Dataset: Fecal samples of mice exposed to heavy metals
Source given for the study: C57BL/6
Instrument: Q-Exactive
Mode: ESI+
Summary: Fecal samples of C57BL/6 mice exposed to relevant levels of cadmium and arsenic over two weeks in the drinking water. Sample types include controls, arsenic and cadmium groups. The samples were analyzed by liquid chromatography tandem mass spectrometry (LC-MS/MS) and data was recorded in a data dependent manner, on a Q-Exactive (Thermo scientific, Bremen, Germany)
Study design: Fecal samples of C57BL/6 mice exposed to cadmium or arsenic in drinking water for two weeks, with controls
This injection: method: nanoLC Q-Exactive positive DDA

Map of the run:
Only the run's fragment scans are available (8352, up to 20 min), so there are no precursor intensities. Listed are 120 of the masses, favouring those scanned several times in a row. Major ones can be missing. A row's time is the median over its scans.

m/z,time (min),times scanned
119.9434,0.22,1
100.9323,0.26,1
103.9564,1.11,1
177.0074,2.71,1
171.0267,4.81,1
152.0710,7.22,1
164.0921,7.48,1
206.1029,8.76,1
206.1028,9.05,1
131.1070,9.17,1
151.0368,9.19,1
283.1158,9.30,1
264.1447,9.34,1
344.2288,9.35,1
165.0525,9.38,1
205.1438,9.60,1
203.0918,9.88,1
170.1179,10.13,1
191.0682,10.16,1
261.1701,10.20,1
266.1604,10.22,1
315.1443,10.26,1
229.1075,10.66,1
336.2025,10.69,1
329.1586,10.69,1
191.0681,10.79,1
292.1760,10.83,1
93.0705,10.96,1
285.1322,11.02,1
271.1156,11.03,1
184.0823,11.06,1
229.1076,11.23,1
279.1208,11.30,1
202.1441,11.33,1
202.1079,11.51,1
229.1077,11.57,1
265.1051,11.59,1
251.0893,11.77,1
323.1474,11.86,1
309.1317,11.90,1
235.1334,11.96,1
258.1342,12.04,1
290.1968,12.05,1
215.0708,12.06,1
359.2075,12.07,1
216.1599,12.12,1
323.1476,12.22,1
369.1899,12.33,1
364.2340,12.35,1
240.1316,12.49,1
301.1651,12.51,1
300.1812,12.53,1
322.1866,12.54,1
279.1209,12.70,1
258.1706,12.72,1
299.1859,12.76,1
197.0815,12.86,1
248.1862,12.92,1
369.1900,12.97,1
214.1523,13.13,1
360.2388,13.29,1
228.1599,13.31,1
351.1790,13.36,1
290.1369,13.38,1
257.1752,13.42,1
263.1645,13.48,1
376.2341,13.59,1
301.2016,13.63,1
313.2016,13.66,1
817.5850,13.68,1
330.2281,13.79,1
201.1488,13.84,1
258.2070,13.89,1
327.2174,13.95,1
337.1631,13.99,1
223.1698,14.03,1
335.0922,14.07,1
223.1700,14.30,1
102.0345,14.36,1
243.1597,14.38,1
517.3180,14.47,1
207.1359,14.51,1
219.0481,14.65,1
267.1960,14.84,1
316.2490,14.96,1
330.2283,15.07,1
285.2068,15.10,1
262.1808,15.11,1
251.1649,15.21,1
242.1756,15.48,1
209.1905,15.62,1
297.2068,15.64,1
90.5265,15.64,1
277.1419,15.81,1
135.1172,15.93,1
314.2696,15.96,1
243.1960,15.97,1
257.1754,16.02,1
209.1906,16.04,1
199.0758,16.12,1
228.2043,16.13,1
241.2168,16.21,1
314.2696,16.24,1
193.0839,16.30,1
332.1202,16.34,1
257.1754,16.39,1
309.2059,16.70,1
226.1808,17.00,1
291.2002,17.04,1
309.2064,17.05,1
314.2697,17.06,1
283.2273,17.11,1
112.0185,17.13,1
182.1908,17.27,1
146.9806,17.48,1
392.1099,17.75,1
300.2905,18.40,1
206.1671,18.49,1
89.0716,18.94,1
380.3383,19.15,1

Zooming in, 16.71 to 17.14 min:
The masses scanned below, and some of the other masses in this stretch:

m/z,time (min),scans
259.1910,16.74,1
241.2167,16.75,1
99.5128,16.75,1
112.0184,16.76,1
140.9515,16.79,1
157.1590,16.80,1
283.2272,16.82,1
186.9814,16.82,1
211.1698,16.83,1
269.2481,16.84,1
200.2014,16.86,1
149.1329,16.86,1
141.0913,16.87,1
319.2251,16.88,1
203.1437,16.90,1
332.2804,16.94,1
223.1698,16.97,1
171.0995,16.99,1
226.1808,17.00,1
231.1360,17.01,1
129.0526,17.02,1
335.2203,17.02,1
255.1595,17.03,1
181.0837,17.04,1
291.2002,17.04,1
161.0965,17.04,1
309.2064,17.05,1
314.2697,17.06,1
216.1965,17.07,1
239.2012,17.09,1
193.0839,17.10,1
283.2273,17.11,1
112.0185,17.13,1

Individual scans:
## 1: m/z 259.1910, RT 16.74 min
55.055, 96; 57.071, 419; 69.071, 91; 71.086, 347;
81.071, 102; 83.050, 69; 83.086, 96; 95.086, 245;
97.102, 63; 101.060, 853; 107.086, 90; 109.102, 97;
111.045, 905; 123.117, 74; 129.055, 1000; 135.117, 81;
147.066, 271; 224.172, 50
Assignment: [M+H]+ of C14H26O4; probably Mono(2-ethylhexyl) adipate, CCCCC(CC)COC(=O)CCCCC(=O)O or a near isomer.
Ranked candidates for C14H26O4 [M+H]+:
  Mono(2-ethylhexyl) adipate, CCCCC(CC)COC(=O)CCCCC(=O)O 0.39
  Diisobutyl adipate, CC(C)COC(=O)CCCCC(=O)OCC(C)C 0.04
  none of these 0.57

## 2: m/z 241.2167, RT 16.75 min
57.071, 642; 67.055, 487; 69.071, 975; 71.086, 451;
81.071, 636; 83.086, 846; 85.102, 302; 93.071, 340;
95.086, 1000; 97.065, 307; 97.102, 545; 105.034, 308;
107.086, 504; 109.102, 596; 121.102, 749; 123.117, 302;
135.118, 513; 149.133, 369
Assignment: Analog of FA 14:1; mass difference +14.0157, +CH2. (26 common, 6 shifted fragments) That gives C15H28O2 ([M+H]+). Probably one more CH2 (methylated form or homolog); the site is not known. The link is tentative.

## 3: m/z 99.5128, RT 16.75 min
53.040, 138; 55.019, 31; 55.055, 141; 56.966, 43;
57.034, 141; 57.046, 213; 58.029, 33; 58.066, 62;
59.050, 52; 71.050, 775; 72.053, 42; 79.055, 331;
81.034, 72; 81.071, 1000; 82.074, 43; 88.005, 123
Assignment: Unassigned.

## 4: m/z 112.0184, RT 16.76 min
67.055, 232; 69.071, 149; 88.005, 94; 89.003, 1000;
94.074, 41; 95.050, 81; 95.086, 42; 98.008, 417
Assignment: Unknown.

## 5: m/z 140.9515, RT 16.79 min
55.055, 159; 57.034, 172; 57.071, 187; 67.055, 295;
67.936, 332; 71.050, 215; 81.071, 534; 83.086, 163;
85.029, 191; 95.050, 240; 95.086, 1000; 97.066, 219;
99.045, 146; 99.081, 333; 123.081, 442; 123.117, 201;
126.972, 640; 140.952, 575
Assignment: Unknown.

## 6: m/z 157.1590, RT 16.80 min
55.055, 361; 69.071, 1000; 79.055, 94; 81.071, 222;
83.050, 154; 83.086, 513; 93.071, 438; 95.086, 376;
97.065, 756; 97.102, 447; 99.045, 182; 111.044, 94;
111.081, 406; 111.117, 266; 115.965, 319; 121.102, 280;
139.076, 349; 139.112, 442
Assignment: C10H21O+; most likely C10H20O as [M+H]+. No structure assigned.

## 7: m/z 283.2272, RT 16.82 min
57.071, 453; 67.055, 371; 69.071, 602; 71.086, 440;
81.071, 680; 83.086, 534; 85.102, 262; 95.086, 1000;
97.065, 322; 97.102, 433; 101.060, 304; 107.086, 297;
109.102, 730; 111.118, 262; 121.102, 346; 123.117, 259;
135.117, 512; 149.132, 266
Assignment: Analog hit: FA 16:1 | [M+H-H2O]+ | delta +46.0055 | +CH2O2. (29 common, 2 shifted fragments) That gives C17H31O3+. The formula is firmer than the structure.

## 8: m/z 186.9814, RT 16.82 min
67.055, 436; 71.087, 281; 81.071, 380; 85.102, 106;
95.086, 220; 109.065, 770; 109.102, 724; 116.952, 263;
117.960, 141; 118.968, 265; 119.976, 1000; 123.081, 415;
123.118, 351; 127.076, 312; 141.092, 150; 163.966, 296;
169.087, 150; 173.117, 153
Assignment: Not annotated.

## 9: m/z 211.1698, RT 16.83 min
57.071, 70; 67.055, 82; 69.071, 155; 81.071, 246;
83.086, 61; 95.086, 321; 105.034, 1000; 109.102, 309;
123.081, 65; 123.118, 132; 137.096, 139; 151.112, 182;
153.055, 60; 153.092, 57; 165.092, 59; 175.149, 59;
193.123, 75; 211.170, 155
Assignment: C13H23O2+; most likely C13H22O2 as [M+H]+. No structure assigned.

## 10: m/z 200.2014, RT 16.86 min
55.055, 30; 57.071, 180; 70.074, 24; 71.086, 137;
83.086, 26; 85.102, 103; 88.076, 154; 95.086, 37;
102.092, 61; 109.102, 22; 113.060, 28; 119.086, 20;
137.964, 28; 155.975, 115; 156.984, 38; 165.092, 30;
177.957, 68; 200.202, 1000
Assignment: C12H26NO+; most likely C12H25NO as [M+H]+. No structure assigned.
Ranked candidates for C12H25NO [M+H]+:
  Dodecanamide, CCCCCCCCCCCC(N)=O 0.46
  none of these 0.54

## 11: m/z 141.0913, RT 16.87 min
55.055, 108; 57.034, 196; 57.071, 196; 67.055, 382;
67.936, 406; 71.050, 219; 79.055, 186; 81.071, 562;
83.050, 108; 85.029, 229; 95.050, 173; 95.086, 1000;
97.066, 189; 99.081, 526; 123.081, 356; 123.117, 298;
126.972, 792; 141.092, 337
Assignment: C8H13O2+; most likely C8H12O2 as [M+H]+. No structure assigned.

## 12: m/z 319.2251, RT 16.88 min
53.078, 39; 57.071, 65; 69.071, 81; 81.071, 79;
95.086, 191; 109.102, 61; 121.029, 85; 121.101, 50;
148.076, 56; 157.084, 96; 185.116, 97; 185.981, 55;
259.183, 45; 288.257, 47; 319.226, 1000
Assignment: Ion formula C18H32NaO3+; adduct and structure open. This ion alone may not settle the call.

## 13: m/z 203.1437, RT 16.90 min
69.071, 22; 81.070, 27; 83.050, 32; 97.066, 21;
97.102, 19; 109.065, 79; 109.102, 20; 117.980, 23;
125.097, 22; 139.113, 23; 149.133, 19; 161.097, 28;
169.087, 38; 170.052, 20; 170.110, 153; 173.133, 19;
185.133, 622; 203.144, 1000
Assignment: Ion formula C14H19O+; adduct and structure open.

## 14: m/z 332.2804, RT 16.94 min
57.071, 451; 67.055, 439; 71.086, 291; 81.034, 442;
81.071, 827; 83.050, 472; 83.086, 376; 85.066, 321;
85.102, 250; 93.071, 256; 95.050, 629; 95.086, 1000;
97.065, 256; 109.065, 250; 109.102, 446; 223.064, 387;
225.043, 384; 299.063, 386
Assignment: C18H38NO4+; most likely C18H34O4 as [M+NH4]+. No structure assigned.

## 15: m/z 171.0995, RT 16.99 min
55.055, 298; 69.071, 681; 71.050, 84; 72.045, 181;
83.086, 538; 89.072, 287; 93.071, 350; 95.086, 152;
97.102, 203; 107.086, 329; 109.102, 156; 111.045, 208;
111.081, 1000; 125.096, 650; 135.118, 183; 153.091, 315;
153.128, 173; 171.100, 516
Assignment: Low-mass fragments fit 111.045 C6H7O2+.

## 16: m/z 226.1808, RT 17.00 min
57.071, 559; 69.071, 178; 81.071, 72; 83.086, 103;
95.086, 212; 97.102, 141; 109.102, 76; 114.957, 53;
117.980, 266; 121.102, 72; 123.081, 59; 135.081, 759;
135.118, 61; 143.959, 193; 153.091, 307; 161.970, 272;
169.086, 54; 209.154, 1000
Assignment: C13H24NO2+; most likely C13H20O2 as [M+NH4]+. No structure assigned.

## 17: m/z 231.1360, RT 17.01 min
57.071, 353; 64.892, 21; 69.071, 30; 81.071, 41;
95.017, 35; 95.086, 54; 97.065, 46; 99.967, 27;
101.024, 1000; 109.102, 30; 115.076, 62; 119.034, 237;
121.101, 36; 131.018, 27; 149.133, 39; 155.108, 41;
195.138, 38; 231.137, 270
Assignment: Appears at about the same time as scan 16, and together they fit one molecule, C13H20O2, as [M+NH4]+ there and [M+Na]+ here. So this ion is probably C13H20NaO2+.

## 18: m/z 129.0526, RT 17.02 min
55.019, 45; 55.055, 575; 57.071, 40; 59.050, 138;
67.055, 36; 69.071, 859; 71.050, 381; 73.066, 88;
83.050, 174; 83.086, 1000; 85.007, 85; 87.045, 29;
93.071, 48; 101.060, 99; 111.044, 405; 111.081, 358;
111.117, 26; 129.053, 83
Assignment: Best ion formula, uncertain: C4H10NaO3+. This ion alone may not settle the call. Much of the strong signal is not assigned to this ion.

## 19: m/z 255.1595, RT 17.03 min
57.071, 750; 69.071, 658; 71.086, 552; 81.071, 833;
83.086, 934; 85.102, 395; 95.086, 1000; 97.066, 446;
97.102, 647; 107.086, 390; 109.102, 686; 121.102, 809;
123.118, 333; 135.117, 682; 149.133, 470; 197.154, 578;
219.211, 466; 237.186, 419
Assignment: C14H23O4+; most likely C14H22O4 as [M+H]+. No structure assigned.

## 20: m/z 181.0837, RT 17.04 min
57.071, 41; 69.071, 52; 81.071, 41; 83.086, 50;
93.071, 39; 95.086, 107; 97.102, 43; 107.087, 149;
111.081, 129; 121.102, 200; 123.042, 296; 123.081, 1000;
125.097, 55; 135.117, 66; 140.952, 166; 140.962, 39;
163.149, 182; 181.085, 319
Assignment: Best ion formula, uncertain: C8H14NaO3+. This spectrum alone may not be enough to confirm it.

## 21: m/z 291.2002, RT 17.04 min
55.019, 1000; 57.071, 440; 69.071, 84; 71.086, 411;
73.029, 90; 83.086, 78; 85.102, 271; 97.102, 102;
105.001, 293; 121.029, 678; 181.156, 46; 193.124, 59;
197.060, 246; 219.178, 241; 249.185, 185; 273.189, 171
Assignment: C15H31O3S+; most likely C15H30O3S as [M+H]+. No structure assigned.
Ranked candidates for C15H30O3S [M+H]+:
  3-dodecylsulfinylpropanoic acid, CCCCCCCCCCCCS(=O)CCC(=O)O 0.31
  CCCCCCCCCC[S+](CCO)CCC(=O)[O-] (in silico) 0.04
  none of these 0.65

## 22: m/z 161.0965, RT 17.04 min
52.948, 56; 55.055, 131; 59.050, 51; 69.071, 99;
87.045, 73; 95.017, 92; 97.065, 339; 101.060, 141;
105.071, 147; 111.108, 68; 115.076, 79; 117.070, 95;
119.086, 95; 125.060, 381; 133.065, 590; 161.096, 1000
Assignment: Best ion formula, uncertain: C11H13O+.

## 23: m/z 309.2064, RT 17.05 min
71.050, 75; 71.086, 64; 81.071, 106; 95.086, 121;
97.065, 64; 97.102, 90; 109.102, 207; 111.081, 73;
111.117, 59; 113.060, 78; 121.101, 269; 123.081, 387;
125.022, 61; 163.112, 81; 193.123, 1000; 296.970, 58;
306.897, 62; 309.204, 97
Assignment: C18H29O4+; most likely C18H28O4 as [M+H]+. No structure assigned.
Ranked candidates for C18H28O4 [M+H]+:
  CCC(C)(C)C(=O)OC12CC3CC(C)(CC(C)(C1)OC3=O)C2 0.07
  CCC(C)(C)C(=O)OC12CC3CC(C)(C1)CC(C)(C2)C(=O)O3 0.06
  CCC(C)(C)C(=O)OC12CC3(C)CC(CC(C)(C3)C1)OC2=O 0.05
  none of these 0.82

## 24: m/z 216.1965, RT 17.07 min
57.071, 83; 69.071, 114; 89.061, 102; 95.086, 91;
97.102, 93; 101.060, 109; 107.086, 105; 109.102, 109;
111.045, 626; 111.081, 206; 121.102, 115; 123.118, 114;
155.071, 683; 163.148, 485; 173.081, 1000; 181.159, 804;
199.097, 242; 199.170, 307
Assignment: C12H26NO2+; most likely C12H22O2 as [M+NH4]+. No structure assigned.
Ranked candidates for C12H22O2 [M+NH4]+:
  gamma-Dodecalactone, CCCCCCCCC1CCC(=O)O1 0.06
  5-heptyl-3-methyloxolan-2-one, CCCCCCCC1CC(C)C(=O)O1 0.05
  10-Methylundecan-4-olide, CC(C)CCCCCC1CCC(=O)O1 0.03
  none of these 0.86

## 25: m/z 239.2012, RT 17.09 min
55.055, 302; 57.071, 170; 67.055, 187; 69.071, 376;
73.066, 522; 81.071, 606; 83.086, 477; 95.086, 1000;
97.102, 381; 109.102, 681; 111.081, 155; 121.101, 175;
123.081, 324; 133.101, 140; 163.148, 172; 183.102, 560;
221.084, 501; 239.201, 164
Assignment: C15H27O2+; most likely C15H26O2 as [M+H]+. No structure assigned.

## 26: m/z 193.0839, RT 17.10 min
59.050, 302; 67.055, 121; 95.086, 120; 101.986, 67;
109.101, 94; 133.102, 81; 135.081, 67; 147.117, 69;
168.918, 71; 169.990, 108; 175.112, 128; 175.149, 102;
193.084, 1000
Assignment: C9H14NaO3+; most likely C9H14O3 as [M+Na]+. No structure assigned. This ion alone may not settle the call.

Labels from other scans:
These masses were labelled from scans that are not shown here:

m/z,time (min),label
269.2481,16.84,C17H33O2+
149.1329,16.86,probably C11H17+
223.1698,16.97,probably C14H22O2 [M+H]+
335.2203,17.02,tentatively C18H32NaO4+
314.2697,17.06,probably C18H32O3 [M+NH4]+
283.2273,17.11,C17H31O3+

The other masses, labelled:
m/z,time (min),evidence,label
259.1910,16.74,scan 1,"likely Mono(2-ethylhexyl) adipate or an isomer, C14H26O4 [M+H]+, usually a lab contaminant"
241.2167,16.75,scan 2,probably C15H28O2 [M+H]+
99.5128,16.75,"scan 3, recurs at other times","unknown (perhaps background, or a peak's tail)"
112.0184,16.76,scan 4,unknown
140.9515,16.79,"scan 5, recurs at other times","unknown (perhaps background, or a peak's tail)"
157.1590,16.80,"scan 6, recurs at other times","probably C10H20O [M+H]+ (perhaps background, or a peak's tail)"
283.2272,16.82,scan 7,C17H31O3+
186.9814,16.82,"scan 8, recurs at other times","unknown (perhaps background, or a peak's tail)"
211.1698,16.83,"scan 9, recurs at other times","probably C13H22O2 [M+H]+ (perhaps background, or a peak's tail)"
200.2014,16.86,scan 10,probably C12H25NO [M+H]+
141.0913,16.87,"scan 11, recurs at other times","probably C8H12O2 [M+H]+ (perhaps background, or a peak's tail)"
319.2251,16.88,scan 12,probably C18H32NaO3+
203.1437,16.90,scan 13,C14H19O+
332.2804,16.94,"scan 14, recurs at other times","probably C18H34O4 [M+NH4]+ (perhaps background, or a peak's tail)"
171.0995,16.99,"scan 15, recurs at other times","unknown (perhaps background, or a peak's tail)"
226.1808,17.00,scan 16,probably C13H20O2 [M+NH4]+
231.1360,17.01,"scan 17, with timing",probably [M+Na]+ of the molecule that gives 226.1808 (C13H20O2)
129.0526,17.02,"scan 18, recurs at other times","tentatively C4H10NaO3+ (the spectrum may be mixed) (perhaps background, or a peak's tail)"
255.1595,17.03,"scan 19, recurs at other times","probably C14H22O4 [M+H]+ (perhaps background, or a peak's tail)"
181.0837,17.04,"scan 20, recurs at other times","tentatively C8H14NaO3+ (perhaps background, or a peak's tail)"
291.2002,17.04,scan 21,probably C15H30O3S [M+H]+
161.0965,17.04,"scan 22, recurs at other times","tentatively C11H13O+ (perhaps background, or a peak's tail)"
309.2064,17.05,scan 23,probably C18H28O4 [M+H]+
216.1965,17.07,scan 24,probably C12H22O2 [M+NH4]+
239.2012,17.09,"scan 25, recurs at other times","probably C15H26O2 [M+H]+ (perhaps background, or a peak's tail)"
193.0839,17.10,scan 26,probably C9H14O3 [M+Na]+
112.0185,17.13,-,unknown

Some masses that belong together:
- At 17.00 min, 2 masses probably come from one molecule, C13H20O2: 226.1808 [M+NH4]+ and 231.1360 [M+Na]+.